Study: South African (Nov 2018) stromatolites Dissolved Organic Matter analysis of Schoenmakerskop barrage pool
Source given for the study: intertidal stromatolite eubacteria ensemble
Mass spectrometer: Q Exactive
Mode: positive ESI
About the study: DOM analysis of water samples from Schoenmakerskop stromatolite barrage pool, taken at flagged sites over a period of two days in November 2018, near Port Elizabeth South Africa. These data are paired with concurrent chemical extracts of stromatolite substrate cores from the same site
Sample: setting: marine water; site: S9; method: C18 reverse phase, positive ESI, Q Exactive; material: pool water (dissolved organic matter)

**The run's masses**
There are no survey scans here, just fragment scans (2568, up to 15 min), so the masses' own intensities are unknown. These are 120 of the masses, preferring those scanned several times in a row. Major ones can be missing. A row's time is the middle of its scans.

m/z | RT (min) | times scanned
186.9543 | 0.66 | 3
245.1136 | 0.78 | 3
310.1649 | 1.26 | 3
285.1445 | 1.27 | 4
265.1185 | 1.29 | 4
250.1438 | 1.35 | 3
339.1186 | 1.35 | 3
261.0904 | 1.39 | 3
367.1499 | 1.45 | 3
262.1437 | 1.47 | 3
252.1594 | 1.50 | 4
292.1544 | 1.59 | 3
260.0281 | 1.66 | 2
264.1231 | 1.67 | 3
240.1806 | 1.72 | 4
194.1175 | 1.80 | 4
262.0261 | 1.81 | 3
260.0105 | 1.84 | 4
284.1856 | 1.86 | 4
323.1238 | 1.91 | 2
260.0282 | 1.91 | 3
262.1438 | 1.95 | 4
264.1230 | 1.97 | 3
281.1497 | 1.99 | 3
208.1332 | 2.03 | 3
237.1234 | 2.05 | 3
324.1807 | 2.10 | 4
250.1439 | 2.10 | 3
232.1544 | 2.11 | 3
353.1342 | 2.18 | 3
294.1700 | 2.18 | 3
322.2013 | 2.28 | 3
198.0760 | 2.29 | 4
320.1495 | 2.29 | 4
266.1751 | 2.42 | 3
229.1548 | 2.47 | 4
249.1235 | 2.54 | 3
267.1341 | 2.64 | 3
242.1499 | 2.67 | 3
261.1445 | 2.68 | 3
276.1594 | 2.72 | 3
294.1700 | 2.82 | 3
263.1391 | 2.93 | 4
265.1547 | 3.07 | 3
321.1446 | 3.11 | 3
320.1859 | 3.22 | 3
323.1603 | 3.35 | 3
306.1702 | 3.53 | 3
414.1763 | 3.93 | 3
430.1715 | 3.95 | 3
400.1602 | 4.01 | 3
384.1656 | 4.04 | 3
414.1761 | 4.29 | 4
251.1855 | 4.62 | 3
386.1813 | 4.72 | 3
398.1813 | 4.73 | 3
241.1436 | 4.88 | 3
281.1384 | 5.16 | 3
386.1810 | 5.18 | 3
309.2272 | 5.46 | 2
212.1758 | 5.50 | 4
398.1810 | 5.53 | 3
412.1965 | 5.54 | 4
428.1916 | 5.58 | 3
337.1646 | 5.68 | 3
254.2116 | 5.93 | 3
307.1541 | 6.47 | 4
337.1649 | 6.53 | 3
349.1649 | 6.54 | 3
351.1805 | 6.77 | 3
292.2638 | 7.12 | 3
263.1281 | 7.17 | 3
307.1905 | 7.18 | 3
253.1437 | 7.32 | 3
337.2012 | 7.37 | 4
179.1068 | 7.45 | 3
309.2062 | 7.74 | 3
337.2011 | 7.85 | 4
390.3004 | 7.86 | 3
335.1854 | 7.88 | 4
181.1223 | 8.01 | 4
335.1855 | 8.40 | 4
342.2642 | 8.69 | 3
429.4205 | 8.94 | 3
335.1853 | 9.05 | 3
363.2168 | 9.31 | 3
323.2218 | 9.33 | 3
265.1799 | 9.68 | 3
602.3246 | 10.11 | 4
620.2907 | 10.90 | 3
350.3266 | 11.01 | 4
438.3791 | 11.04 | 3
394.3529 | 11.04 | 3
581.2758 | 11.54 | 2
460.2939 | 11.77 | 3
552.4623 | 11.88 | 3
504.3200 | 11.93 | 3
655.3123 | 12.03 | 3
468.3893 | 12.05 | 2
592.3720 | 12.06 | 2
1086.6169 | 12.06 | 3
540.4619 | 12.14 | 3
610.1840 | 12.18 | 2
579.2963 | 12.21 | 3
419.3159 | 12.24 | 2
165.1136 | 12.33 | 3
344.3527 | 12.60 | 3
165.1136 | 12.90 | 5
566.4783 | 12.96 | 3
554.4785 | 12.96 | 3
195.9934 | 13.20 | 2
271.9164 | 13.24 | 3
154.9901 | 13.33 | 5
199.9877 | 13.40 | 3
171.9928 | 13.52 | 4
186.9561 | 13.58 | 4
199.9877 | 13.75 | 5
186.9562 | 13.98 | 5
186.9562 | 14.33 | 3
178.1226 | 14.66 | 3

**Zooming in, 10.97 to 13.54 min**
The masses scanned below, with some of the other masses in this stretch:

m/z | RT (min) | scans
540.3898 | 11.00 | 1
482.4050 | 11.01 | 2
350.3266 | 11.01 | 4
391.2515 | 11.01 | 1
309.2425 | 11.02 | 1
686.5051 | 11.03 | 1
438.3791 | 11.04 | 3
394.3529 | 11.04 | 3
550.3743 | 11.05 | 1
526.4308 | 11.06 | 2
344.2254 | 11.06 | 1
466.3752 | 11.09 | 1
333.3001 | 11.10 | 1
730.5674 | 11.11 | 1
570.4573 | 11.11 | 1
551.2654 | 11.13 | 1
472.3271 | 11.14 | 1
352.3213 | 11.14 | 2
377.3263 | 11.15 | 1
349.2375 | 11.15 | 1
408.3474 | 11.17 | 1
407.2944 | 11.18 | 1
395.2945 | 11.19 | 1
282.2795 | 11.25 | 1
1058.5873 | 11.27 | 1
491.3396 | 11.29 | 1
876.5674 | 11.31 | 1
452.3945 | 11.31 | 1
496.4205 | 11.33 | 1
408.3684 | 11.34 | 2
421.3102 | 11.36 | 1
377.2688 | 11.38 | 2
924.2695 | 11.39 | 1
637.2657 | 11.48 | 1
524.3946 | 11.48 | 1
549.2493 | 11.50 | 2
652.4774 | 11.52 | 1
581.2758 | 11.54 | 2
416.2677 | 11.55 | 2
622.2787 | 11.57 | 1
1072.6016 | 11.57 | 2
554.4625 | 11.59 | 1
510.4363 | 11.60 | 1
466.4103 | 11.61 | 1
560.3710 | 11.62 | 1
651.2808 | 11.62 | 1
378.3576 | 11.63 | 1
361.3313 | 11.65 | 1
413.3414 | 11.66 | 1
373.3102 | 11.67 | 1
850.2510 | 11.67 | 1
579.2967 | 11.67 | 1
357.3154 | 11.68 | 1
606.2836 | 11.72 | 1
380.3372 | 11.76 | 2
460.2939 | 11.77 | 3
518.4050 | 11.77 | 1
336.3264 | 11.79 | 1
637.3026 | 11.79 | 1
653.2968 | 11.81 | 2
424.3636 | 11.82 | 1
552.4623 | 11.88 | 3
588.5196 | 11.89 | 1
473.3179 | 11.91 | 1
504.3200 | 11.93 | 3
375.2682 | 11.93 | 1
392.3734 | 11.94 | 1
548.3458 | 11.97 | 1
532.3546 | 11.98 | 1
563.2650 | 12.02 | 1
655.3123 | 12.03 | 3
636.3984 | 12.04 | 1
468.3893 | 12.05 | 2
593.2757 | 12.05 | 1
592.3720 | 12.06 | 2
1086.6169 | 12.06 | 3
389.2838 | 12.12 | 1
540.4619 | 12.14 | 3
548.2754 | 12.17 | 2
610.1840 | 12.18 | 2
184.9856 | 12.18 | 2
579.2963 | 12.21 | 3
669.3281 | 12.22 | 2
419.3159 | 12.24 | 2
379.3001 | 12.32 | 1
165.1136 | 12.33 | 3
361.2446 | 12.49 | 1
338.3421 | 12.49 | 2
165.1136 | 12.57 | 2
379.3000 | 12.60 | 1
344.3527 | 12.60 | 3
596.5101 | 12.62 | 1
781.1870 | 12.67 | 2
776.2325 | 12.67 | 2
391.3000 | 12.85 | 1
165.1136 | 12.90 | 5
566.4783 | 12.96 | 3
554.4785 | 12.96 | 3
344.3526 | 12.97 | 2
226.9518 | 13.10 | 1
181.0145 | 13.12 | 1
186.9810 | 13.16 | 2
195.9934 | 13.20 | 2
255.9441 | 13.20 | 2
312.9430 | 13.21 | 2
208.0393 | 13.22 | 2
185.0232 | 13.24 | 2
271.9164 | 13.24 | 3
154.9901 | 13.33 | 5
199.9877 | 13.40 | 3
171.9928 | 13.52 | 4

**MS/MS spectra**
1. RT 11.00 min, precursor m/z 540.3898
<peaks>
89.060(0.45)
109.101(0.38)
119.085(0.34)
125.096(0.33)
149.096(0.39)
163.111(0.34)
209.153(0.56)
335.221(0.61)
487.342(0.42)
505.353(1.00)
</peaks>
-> Ion C30H54NO7+, likely [M+NH4]+ of C30H50O7; structure open.
Peak assignments: 505.353: C30H49O6+ (loss of H2O + NH3); 487.342: C30H47O5+ (loss of 2 H2O + NH3); 335.221: C20H31O4+; 209.153: C13H21O2+; 163.111: C11H15O+; 149.096: C10H13O+; 125.096: C8H13O+; 119.085: C9H11+; 109.101: C8H13+

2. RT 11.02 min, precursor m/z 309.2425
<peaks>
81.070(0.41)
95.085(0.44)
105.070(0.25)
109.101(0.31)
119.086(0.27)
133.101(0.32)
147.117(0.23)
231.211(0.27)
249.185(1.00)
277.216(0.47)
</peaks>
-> The ion is C19H33O3+.
Peak assignments: 277.216: C18H29O2+ (loss of CH4O); 249.185: C16H25O2+ (loss of C3H8O); 231.211: C17H27+ (loss of C2H6O3); 147.117: C11H15+; 133.101: C10H13+; 119.086: C9H11+; 109.101: C8H13+; 105.070: C8H9+; 95.085: C7H11+; 81.070: C6H9+

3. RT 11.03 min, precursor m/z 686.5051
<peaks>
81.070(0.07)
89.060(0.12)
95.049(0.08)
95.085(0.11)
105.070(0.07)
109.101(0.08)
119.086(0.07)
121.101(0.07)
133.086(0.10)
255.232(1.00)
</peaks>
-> Ion C34H72NO12+, likely [M+NH4]+ of C34H68O12; structure open.
Ranked candidates for C34H68O12 [M+NH4]+: CCCCCCCCCCCCCC(=O)OCCOCCOCCOCCOCCOCCOCCOCCOCCOCCO, p=0.45; not listed, p=0.55
Peak assignments: 255.232: C16H31O2+; 133.086: C6H13O3+; 121.101: C9H13+; 119.086: C9H11+; 109.101: C8H13+; 105.070: C8H9+; 95.085: C7H11+; 95.049: C6H7O+; 89.060: C4H9O2+; 81.070: C6H9+

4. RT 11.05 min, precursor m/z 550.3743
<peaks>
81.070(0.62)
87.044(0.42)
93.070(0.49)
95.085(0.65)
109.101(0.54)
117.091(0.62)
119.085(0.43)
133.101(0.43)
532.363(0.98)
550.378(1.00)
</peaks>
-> The ion is C31H52NO7+.
Peak assignments: 550.378: precursor; 532.363: C31H50NO6+ (loss of H2O); 133.101: C10H13+; 119.085: C9H11+; 117.091: C6H13O2+; 109.101: C8H13+; 95.085: C7H11+; 93.070: C7H9+; 87.044: C4H7O2+; 81.070: C6H9+

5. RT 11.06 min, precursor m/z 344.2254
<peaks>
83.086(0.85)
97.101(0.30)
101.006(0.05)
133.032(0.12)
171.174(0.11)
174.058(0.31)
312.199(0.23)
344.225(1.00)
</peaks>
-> The ion is C18H34NO3S+. Class: Carboxylic acids and derivatives.
Peak assignments: 344.225: precursor; 312.199: C17H30NO2S+ (loss of CH4O); 174.058: C7H12NO2S+; 171.174: C11H23O+; 133.032: C5H9O2S+; 101.006: C4H5OS+; 97.101: C7H13+; 83.086: C6H11+

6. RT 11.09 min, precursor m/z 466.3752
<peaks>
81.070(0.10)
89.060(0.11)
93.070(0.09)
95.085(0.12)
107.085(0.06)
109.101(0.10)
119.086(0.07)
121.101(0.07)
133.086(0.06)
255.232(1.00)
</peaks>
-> By mass alone: 133.086 C6H13O3+, 121.101 C9H13+, 119.086 C9H11+, 109.101 C8H13+, 107.085 C8H11+, 95.085 C7H11+, 93.070 C7H9+, 89.060 C4H9O2+, 81.070 C6H9+. Tentative formulas, best first: C24H52NO7+, score 0.35. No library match.

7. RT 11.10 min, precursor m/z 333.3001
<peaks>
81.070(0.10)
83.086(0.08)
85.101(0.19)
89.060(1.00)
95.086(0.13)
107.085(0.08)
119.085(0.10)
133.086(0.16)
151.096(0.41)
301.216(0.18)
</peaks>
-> Ion C19H41O4+, likely [M+H]+ of C19H40O4; structure open. Class: Organooxygen compounds.
Ranked candidates for C19H40O4 [M+H]+: 2-[2-(2-tridecoxyethoxy)ethoxy]ethanol, CCCCCCCCCCCCCOCCOCCOCCO, p=0.51; not listed, p=0.49
Peak assignments: 151.096: C6H15O4+; 119.085: C9H11+; 107.085: C8H11+; 95.086: C7H11+; 85.101: C6H13+; 83.086: C6H11+; 81.070: C6H9+

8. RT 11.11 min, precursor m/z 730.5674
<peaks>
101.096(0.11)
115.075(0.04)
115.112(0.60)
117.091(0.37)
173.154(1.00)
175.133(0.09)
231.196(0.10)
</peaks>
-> Ion C37H80NO12+, likely [M+NH4]+ of C37H76O12; structure open. Class: Organooxygen compounds.
Ranked candidates for C37H76O12 [M+NH4]+: CCCCOCC(C)OCC(C)OCC(C)OCC(C)OCC(C)OCC(C)OCC(C)OCC(C)OCC(C)OCC(C)OCC(C)O, p=0.38; CCCCOC(C)COC(C)COC(C)COC(C)COC(C)COC(C)COC(C)COC(C)COC(C)COC(C)COC(C)CO, p=0.13; CCCCOCCCOCCCOCCCOCCCOCCCOCCCOCCCOCCCOCCCOCCCOCCCO, p=0.03; not listed, p=0.46
Peak assignments: 231.196: C13H27O3+; 175.133: C9H19O3+; 173.154: C10H21O2+; 117.091: C6H13O2+; 115.112: C7H15O+; 115.075: C6H11O2+; 101.096: C6H13O+

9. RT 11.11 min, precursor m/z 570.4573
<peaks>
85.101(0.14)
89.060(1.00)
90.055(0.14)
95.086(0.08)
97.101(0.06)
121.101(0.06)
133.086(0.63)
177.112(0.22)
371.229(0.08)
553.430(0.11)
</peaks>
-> The ion is C29H64NO9+. Class: Organooxygen compounds.
Peak assignments: 553.430: C29H61O9+ (loss of NH3); 177.112: C8H17O4+; 133.086: C6H13O3+; 121.101: C9H13+; 97.101: C7H13+; 95.086: C7H11+; 89.060: C4H9O2+; 85.101: C6H13+

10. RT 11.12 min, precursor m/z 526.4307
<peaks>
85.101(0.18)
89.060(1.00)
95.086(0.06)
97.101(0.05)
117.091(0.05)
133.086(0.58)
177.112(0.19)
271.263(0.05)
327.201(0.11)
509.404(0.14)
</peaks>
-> Ion C27H60NO8+, likely [M+NH4]+ of C27H56O8; structure open. Class: Organooxygen compounds.
Ranked candidates for C27H56O8 [M+NH4]+: CCCCCCCCCCCCCOCCOCCOCCOCCOCCOCCOCCO, p=0.19; CCCCCCCCCCCC(C)OCCOCCOCCOCCOCCOCCOCCO (in silico), p=0.10; not listed, p=0.71
Peak assignments: 509.404: C27H57O8+ (loss of NH3); 327.201: C14H31O8+; 271.263: C17H35O2+; 117.091: C6H13O2+; 97.101: C7H13+; 95.086: C7H11+; 85.101: C6H13+

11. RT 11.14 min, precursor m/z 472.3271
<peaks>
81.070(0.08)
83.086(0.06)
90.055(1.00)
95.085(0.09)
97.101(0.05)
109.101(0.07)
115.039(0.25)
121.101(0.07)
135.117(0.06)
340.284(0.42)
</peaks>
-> The ion is C25H46NO7+.
Peak assignments: 340.284: C20H38NO3+; 135.117: C10H15+; 121.101: C9H13+; 115.039: C5H7O3+; 109.101: C8H13+; 97.101: C7H13+; 95.085: C7H11+; 90.055: C3H8NO2+; 83.086: C6H11+; 81.070: C6H9+

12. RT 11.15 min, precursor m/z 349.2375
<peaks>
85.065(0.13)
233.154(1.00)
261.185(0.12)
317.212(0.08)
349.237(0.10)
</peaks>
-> Ion C21H33O4+, likely [M+H]+ of C21H32O4; structure open.
Peak assignments: 349.237: precursor; 317.212: C20H29O3+ (loss of CH4O); 261.185: C17H25O2+ (loss of C4H8O2); 233.154: C15H21O2+; 85.065: C5H9O+

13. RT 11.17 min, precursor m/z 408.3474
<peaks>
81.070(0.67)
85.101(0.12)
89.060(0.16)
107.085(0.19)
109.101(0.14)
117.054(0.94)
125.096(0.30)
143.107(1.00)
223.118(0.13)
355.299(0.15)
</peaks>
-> Ion C25H46NO3+, likely [M+NH4]+ of C25H42O3; structure open.
Peak assignments: 355.299: C25H39O+ (loss of 2 H2O + NH3); 143.107: C8H15O2+; 125.096: C8H13O+; 117.054: C5H9O3+; 109.101: C8H13+; 107.085: C8H11+; 85.101: C6H13+; 81.070: C6H9+

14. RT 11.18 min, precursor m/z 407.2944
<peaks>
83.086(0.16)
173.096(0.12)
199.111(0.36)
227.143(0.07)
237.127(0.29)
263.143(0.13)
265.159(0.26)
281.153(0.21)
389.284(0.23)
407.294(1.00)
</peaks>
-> The ion is C28H39O2+.
Peak assignments: 407.294: precursor; 389.284: C28H37O+ (loss of H2O); 281.153: C19H21O2+; 265.159: C19H21O+; 263.143: C19H19O+; 237.127: C17H17O+; 227.143: C16H19O+; 199.111: C14H15O+; 173.096: C12H13O+; 83.086: C6H11+

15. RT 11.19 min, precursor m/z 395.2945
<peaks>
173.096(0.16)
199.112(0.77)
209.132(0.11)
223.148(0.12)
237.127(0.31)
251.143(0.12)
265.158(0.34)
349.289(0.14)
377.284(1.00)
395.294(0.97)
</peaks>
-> The ion is C27H39O2+.
Ranked candidates for C27H42O4 [M+H-2H2O]+: 3beta,5alpha,9alpha-trihydroxycholesta-7,14-dien-6-one, CC(C)CCCC(C)C1CC=C2C3=CC(=O)C4(O)CC(O)CCC4(C)C3(O)CCC21C, p=0.12; CC(C)CCCC(C)C1CCC2(O)C3=CC(=O)C4(O)CC(O)CCC4(C)C3=CCC12C (in silico), p=0.05; not listed, p=0.83
Peak assignments: 395.294: precursor; 377.284: C27H37O+ (loss of H2O); 349.289: C26H37+ (loss of CH2O2); 265.158: C19H21O+; 251.143: C18H19O+; 237.127: C17H17O+; 223.148: C17H19+; 209.132: C16H17+; 199.112: C14H15O+; 173.096: C12H13O+

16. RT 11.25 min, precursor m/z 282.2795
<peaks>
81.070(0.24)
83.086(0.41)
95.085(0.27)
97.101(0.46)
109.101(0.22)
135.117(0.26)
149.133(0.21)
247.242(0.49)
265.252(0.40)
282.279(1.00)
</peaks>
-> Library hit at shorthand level: FA 18:1 amide | C18H35NO | [M+H]+. Double-bond position and branching are not determined. Compound class: fatty acid amide.
Peak assignments: 282.279: precursor; 265.252: C18H33O+ (loss of NH3); 247.242: C18H31+ (loss of H2O + NH3); 149.133: C11H17+; 135.117: C10H15+; 109.101: C8H13+; 97.101: C7H13+; 95.085: C7H11+; 83.086: C6H11+; 81.070: C6H9+

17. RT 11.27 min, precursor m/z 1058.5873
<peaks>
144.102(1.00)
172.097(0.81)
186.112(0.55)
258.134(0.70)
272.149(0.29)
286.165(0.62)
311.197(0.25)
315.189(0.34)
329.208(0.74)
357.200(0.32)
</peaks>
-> Ion C49H84N7O18+, likely [M+NH4]+ of C49H80N6O18; structure open.
Peak assignments: 315.189: C13H25N5O4+•; 286.165: C14H24NO5+; 272.149: C13H22NO5+; 258.134: C12H20NO5+; 186.112: C9H16NO3+; 172.097: C8H14NO3+; 144.102: C7H14NO2+

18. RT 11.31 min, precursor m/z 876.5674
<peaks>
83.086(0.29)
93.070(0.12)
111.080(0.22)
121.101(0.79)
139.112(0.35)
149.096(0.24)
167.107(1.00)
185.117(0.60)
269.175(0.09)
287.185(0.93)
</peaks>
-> Tentative composition C45H82NO15+.
Peak assignments: 287.185: C15H27O5+; 269.175: C15H25O4+; 185.117: C10H17O3+; 167.107: C10H15O2+; 149.096: C10H13O+; 139.112: C9H15O+; 121.101: C9H13+; 111.080: C7H11O+; 93.070: C7H9+; 83.086: C6H11+

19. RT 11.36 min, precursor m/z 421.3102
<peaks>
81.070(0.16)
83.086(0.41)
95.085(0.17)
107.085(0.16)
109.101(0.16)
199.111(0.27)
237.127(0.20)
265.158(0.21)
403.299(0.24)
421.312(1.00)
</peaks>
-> The ion is C29H41O2+.
Peak assignments: 421.312: precursor; 403.299: C29H39O+ (loss of H2O); 265.158: C19H21O+; 237.127: C17H17O+; 199.111: C14H15O+; 109.101: C8H13+; 107.085: C8H11+; 95.085: C7H11+; 83.086: C6H11+; 81.070: C6H9+

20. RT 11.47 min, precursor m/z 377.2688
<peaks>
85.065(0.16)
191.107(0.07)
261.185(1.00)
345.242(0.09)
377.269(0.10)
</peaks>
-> The ion is C23H37O4+.
Peak assignments: 377.269: precursor; 345.242: C22H33O3+ (loss of CH4O); 261.185: C17H25O2+; 191.107: C12H15O2+; 85.065: C5H9O+

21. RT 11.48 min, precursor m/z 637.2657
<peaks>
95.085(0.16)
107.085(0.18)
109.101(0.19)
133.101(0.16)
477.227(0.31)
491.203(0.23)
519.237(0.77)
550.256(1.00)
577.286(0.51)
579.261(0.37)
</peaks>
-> By mass alone: 133.101 C10H13+, 109.101 C8H13+, 107.085 C8H11+, 95.085 C7H11+. No formula scored well. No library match.

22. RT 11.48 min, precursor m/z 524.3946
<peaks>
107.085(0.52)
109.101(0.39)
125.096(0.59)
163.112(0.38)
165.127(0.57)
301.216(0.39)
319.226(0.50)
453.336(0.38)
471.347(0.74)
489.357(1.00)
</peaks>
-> Tentative composition C30H54NO6+.
Peak assignments: 489.357: C30H49O5+ (loss of H2O + NH3); 471.347: C30H47O4+ (loss of 2 H2O + NH3); 453.336: C30H45O3+; 319.226: C20H31O3+; 165.127: C11H17O+; 163.112: C11H15O+; 125.096: C8H13O+; 109.101: C8H13+; 107.085: C8H11+

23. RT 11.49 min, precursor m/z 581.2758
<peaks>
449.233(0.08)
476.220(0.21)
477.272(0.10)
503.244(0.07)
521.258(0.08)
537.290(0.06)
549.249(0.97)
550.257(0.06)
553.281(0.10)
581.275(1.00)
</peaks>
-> Ion C34H37N4O5+, likely [M+H]+ of C34H36N4O5; structure open.
Ranked candidates for C34H36N4O5 [M+H]+: C=CC1=C(C)c2cc3nc(c4c5[nH]c(cc6[nH]c(cc1n2)C(C)C6CC)c(C)c5C(=O)OC4=O)C(CCC(=O)OC)C3C, p=0.33; not listed, p=0.67
Peak assignments: 581.275: precursor; 553.281: C33H37N4O4+ (loss of CO); 549.249: C33H33N4O4+ (loss of CH4O); 503.244: C32H31N4O2+ (loss of C2H6O3); 476.220: C30H28N4O2+•; 449.233: C29H29N4O+

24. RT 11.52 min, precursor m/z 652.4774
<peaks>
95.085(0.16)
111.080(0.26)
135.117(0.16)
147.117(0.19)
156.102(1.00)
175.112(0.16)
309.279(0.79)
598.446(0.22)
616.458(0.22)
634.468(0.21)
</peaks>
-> The ion is C37H66NO8+.
Peak assignments: 634.468: C37H64NO7+ (loss of H2O); 616.458: C37H62NO6+ (loss of 2 H2O); 598.446: C37H60NO5+ (loss of 3 H2O); 309.279: C20H37O2+; 175.112: C12H15O+; 156.102: C8H14NO2+; 147.117: C11H15+; 135.117: C10H15+; 111.080: C7H11O+; 95.085: C7H11+

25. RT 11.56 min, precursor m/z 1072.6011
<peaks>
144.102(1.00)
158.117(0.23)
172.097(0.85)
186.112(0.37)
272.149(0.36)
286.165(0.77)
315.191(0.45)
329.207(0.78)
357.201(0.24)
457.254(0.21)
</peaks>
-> Ion C50H86N7O18+, likely [M+NH4]+ of C50H82N6O18; structure open.
Peak assignments: 357.201: C17H29N2O6+; 329.207: C16H29N2O5+; 315.191: C15H27N2O5+; 286.165: C14H24NO5+; 272.149: C13H22NO5+; 186.112: C9H16NO3+; 172.097: C8H14NO3+; 158.117: C8H16NO2+; 144.102: C7H14NO2+

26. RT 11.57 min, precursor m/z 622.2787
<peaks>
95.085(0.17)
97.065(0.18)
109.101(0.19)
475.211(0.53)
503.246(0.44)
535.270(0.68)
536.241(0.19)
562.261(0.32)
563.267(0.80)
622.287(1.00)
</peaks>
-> By mass alone: 109.101 C8H13+, 97.065 C6H9O+, 95.085 C7H11+. No formula scored well. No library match.

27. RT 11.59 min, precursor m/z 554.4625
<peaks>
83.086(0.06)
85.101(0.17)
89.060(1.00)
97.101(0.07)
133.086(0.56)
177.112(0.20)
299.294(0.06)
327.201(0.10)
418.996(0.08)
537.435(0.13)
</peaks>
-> Ion C29H64NO8+, likely [M+NH4]+ of C29H60O8; structure open. Class: Organooxygen compounds.
Ranked candidates for C29H60O8 [M+NH4]+: CCCCCCCCCCCCCCCOCCOCCOCCOCCOCCOCCOCCO, p=0.48; not listed, p=0.52
Peak assignments: 537.435: C29H61O8+ (loss of NH3); 327.201: C14H31O8+; 299.294: C19H39O2+; 97.101: C7H13+; 85.101: C6H13+; 83.086: C6H11+

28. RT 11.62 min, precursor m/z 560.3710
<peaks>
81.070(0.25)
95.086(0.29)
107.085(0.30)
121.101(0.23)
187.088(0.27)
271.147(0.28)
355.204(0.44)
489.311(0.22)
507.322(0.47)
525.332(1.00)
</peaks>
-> Tentative composition C29H55NO7P+.
Peak assignments: 507.322: C29H48O5P+ (loss of 2 H2O + NH3); 355.204: C19H32O4P+; 121.101: C9H13+; 107.085: C8H11+; 95.086: C7H11+; 81.070: C6H9+

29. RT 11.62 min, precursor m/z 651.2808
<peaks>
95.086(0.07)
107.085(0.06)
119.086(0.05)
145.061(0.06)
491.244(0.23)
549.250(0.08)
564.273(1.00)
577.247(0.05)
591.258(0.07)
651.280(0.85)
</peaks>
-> By mass alone: 145.061 C5H9N2O3+, 119.086 C9H11+, 107.085 C8H11+, 95.086 C7H11+. No formula scored well. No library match.

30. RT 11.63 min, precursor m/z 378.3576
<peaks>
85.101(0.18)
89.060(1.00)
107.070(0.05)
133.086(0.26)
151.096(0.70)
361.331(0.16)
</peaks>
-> [M+NH4]+ of C21H44O4; a weak lead is 2-[2-(2-pentadecoxyethoxy)ethoxy]ethanol, CCCCCCCCCCCCCCCOCCOCCOCCO or something close to it. Class: Organooxygen compounds.
Peak assignments: 361.331: C21H45O4+ (loss of NH3); 151.096: C6H15O4+; 107.070: C4H11O3+; 85.101: C6H13+

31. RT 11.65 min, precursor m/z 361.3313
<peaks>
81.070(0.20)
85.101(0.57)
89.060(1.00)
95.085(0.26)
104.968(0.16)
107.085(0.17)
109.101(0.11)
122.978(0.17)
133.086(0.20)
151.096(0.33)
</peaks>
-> Elutes with scan 30, and together they fit one molecule, C21H44O4, as [M+NH4]+ there and [M+H]+ here. So this ion is probably C21H45O4+.
Ranked candidates for C21H44O4 [M+H]+: 2-[2-(2-pentadecoxyethoxy)ethoxy]ethanol, CCCCCCCCCCCCCCCOCCOCCOCCO, p=0.37; not listed, p=0.63
Peak assignments: 151.096: C6H15O4+; 109.101: C8H13+; 107.085: C8H11+; 95.085: C7H11+; 85.101: C6H13+; 81.070: C6H9+

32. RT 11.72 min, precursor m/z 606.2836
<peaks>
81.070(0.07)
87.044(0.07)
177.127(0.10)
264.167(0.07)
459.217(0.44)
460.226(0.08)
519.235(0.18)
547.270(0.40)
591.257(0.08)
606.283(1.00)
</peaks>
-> Precursor loses C6H10O4 to 460.226. By mass alone: 87.044 C4H7O2+, 81.070 C6H9+. No formula scored well. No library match.

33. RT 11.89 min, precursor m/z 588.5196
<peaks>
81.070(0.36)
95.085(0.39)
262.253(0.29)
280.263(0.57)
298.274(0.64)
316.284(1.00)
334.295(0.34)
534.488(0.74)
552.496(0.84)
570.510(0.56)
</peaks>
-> Tentative composition C34H70NO6+.
Peak assignments: 570.510: C34H68NO5+ (loss of H2O); 534.488: C34H64NO3+ (loss of 3 H2O); 334.295: C18H40NO4+; 316.284: C18H38NO3+; 298.274: C18H36NO2+; 280.263: C18H34NO+; 262.253: C18H32N+; 95.085: C7H11+; 81.070: C6H9+

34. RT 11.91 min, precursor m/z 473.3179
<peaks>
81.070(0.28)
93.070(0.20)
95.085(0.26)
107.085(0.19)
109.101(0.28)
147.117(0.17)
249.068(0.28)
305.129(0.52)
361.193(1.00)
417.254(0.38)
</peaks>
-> Ion C29H46O3P+, likely [M+H]+ of C29H45O3P; structure open. Class: Benzene and substituted derivatives. This scan alone may not settle the call.
Ranked candidates for C29H45O3P [M+H]+: CC(C)(C)c1ccc(OP(C)(=O)Oc2ccc(C(C)(C)C)cc2C(C)(C)C)c(C(C)(C)C)c1, p=0.22; bis(2,4-ditert-butylphenyl) methyl phosphite, COP(Oc1ccc(C(C)(C)C)cc1C(C)(C)C)Oc1ccc(C(C)(C)C)cc1C(C)(C)C, p=0.12; Cc1cc(C(C)(C)C)c(OP(O)Oc2ccc(C(C)(C)C)cc2C(C)(C)C)c(C(C)(C)C)c1, p=0.10; not listed, p=0.56
Peak assignments: 417.254: C25H38O3P+ (loss of C4H8); 361.193: C21H30O3P+; 305.129: C17H22O3P+; 249.068: C13H14O3P+; 147.117: C11H15+; 109.101: C8H13+; 107.085: C8H11+; 95.085: C7H11+; 93.070: C7H9+; 81.070: C6H9+

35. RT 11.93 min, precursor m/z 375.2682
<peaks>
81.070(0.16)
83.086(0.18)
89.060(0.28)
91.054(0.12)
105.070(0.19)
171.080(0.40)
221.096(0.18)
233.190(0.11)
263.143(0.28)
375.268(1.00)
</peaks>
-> Tentative composition C27H35O+. This scan alone may not settle the call.
Peak assignments: 375.268: precursor; 263.143: C19H19O+; 233.190: C16H25O+; 221.096: C16H13O+; 171.080: C12H11O+; 105.070: C8H9+; 91.054: C7H7+; 83.086: C6H11+; 81.070: C6H9+

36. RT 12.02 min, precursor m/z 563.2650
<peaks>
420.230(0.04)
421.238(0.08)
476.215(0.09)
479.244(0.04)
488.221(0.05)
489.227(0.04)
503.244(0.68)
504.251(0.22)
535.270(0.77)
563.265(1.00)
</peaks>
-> Tentative composition C34H35N4O4+.
Ranked candidates for C34H34N4O4 [M+H]+: C=CC1=C(C)c2cc3[nH]c(cc4nc(cc5[nH]c(cc1n2)c(C)c5CCC(=O)O)C(CCOC=O)=C4C)c(C)c3C=C, p=0.20; not listed, p=0.80
Peak assignments: 563.265: precursor; 535.270: C33H35N4O3+ (loss of CO); 503.244: C32H31N4O2+ (loss of C2H4O2); 489.227: C31H29N4O2+ (loss of C3H6O2); 479.244: C30H31N4O2+ (loss of C4H4O2)

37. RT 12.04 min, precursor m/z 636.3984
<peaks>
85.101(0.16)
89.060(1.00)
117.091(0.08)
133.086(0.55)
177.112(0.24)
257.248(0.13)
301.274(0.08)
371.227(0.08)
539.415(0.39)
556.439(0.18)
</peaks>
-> [M+NH4]+ of C28H58O12S; probably CCCCCCCCCCCCOCCOCCOCCOCCOCCOCCOCCOCCOS(=O)(=O)O or a near isomer. Class: Organic sulfuric acids and derivatives.
Peak assignments: 539.415: C28H59O9+ (loss of H3NO3S); 371.227: C16H35O9+; 301.274: C18H37O3+; 257.248: C16H33O2+; 177.112: C8H17O4+; 133.086: C6H13O3+; 117.091: C6H13O2+; 89.060: C4H9O2+; 85.101: C6H13+

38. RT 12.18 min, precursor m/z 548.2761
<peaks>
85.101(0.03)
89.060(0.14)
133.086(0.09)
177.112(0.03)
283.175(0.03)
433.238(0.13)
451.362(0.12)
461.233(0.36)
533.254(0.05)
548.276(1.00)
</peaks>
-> By mass alone: 133.086 C6H13O3+, 89.060 C4H9O2+, 85.101 C6H13+. No formula scored well. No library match.

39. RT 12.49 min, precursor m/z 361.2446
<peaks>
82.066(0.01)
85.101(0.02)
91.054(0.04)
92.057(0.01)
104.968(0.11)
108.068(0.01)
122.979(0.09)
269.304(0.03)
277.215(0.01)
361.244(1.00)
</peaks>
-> By mass alone: 91.054 C7H7+, 85.101 C6H13+. No formula scored well. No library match.

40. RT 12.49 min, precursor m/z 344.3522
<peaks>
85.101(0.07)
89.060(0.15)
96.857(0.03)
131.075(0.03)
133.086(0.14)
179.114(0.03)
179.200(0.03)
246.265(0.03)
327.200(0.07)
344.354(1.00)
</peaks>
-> By mass alone: 133.086 C6H13O3+, 89.060 C4H9O2+, 85.101 C6H13+. No formula scored well. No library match.

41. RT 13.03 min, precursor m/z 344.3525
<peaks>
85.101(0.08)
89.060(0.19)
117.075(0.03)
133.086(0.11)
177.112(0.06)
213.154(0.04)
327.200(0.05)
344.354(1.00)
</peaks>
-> By mass alone: 133.086 C6H13O3+, 89.060 C4H9O2+, 85.101 C6H13+. No formula scored well. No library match.

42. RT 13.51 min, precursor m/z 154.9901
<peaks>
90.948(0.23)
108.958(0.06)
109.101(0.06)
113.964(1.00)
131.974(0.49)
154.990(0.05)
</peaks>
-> Probably not a sample metabolite as such: iron adduct ion, FeC4H7N2O+.

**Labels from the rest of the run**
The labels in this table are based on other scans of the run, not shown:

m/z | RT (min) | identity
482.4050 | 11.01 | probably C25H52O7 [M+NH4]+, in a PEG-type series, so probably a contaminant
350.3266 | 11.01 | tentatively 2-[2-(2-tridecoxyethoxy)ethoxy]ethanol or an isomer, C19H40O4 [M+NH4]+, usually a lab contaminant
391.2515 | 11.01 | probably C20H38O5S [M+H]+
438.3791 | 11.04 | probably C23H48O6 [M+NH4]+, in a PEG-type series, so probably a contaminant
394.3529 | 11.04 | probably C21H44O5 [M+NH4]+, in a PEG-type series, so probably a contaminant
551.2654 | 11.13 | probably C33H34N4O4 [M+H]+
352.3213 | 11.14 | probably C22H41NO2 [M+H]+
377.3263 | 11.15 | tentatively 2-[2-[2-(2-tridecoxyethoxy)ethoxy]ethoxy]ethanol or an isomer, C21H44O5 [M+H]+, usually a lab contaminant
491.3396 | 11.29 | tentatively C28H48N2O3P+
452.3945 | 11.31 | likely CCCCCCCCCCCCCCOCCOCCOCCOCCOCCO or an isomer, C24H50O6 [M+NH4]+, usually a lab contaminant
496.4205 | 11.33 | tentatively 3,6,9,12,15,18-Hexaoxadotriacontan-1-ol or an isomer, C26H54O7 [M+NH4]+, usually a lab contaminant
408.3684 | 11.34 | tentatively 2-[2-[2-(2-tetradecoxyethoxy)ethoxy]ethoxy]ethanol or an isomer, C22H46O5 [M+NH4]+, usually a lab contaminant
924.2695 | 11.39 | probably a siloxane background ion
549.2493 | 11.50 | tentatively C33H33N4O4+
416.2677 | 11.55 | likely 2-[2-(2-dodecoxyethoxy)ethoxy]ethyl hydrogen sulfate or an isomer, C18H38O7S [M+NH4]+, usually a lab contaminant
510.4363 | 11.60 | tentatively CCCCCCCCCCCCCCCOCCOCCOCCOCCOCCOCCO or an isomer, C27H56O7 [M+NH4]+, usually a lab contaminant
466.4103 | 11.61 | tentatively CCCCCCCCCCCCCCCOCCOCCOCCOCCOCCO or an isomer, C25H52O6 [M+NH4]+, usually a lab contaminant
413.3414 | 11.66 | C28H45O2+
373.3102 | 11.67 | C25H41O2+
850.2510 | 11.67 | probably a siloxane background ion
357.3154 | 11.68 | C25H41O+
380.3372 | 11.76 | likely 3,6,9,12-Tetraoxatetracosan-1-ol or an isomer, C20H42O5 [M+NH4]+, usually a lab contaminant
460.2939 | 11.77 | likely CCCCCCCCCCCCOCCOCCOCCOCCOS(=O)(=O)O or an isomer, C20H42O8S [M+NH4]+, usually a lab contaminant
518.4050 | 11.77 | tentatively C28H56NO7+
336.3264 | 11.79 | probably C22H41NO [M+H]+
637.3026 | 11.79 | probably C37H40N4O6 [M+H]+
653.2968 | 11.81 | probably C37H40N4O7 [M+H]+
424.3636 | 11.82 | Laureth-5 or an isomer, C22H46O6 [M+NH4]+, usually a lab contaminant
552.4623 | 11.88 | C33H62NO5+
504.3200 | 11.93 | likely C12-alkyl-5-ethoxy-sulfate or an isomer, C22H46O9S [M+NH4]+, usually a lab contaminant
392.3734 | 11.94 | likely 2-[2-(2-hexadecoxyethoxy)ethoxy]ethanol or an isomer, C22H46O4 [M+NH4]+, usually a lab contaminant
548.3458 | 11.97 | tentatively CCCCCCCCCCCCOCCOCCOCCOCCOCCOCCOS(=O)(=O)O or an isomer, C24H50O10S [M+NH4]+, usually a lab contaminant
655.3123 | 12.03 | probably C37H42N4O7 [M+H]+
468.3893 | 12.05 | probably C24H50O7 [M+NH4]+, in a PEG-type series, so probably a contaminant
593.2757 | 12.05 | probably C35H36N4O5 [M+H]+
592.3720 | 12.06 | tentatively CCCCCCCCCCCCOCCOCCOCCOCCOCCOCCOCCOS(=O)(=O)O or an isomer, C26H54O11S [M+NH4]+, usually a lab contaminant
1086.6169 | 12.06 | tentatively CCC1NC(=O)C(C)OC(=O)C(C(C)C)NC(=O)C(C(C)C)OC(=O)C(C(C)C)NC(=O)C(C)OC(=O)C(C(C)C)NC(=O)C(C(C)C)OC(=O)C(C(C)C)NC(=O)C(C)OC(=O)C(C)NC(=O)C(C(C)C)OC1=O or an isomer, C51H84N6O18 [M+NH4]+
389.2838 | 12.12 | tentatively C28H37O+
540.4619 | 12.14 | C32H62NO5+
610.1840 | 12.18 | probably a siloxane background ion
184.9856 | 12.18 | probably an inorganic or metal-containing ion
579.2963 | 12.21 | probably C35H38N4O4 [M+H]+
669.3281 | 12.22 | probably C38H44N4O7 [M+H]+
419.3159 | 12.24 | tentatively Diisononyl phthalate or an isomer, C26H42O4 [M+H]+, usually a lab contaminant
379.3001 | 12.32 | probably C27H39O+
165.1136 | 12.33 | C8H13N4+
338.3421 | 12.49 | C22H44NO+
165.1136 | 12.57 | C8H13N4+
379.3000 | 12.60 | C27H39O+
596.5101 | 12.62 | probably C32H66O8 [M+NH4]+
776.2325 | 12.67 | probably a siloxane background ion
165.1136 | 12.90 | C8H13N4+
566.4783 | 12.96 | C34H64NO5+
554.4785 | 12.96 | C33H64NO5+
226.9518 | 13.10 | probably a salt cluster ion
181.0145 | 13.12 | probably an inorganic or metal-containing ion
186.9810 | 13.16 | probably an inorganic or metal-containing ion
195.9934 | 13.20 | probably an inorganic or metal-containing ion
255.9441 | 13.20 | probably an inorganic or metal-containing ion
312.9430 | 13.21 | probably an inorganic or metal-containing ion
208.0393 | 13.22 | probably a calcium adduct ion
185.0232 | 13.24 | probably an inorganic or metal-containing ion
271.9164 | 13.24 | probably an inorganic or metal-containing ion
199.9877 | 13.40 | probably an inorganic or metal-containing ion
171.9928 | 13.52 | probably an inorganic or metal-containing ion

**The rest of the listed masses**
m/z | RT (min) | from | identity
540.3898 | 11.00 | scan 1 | probably C30H50O7 [M+NH4]+
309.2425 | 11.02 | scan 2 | C19H33O3+
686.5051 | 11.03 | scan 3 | probably C34H68O12 [M+NH4]+
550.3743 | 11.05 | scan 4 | C31H52NO7+
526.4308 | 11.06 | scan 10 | probably C27H56O8 [M+NH4]+, in a PEG-type series, so probably a contaminant
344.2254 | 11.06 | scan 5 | C18H34NO3S+
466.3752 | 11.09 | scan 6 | no label
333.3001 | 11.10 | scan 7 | probably C19H40O4 [M+H]+
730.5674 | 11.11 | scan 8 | probably C37H76O12 [M+NH4]+
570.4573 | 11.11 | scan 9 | C29H64NO9+, in a PEG-type series, so probably a contaminant
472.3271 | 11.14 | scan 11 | C25H46NO7+
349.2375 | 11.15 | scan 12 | probably C21H32O4 [M+H]+
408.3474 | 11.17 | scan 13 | probably C25H42O3 [M+NH4]+
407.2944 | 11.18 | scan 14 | C28H39O2+
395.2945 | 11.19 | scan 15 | C27H39O2+
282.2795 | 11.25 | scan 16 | putatively FA 18:1 amide, C18H35NO [M+H]+, usually a lab contaminant
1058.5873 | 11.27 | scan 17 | probably C49H80N6O18 [M+NH4]+
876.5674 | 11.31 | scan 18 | tentatively C45H82NO15+
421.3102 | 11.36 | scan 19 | C29H41O2+
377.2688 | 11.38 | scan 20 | C23H37O4+
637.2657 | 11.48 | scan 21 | no label
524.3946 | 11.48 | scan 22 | tentatively C30H54NO6+
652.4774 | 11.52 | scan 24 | C37H66NO8+
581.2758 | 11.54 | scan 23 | probably C34H36N4O5 [M+H]+
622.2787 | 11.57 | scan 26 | no label
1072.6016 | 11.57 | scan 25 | probably C50H82N6O18 [M+NH4]+
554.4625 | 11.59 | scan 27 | probably C29H60O8 [M+NH4]+, in a PEG-type series, so probably a contaminant
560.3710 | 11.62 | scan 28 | tentatively C29H55NO7P+
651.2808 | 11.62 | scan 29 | no label
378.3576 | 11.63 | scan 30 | tentatively 2-[2-(2-pentadecoxyethoxy)ethoxy]ethanol or an isomer, C21H44O4 [M+NH4]+, usually a lab contaminant
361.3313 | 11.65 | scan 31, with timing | probably [M+H]+ of the molecule that gives 378.3576 (tentatively 2-[2-(2-pentadecoxyethoxy)ethoxy]ethanol or an isomer), usually a lab contaminant
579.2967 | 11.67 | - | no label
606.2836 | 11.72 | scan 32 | no label
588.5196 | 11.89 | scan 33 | tentatively C34H70NO6+
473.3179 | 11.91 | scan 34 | probably C29H45O3P [M+H]+
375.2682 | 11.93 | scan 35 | tentatively C27H35O+
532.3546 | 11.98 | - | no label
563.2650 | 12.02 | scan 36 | tentatively C34H35N4O4+
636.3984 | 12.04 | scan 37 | likely CCCCCCCCCCCCOCCOCCOCCOCCOCCOCCOCCOCCOS(=O)(=O)O or an isomer, C28H58O12S [M+NH4]+, usually a lab contaminant
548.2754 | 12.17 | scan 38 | no label
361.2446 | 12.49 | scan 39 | no label
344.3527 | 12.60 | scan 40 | no label
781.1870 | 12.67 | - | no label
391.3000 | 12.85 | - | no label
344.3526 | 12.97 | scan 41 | no label
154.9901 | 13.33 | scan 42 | probably an iron adduct ion

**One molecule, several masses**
- At 11.63 min, 2 masses probably come from one molecule, tentatively 2-[2-(2-pentadecoxyethoxy)ethoxy]ethanol or an isomer (C21H44O4), usually a lab contaminant: 378.3576 [M+NH4]+ and 361.3313 [M+H]+.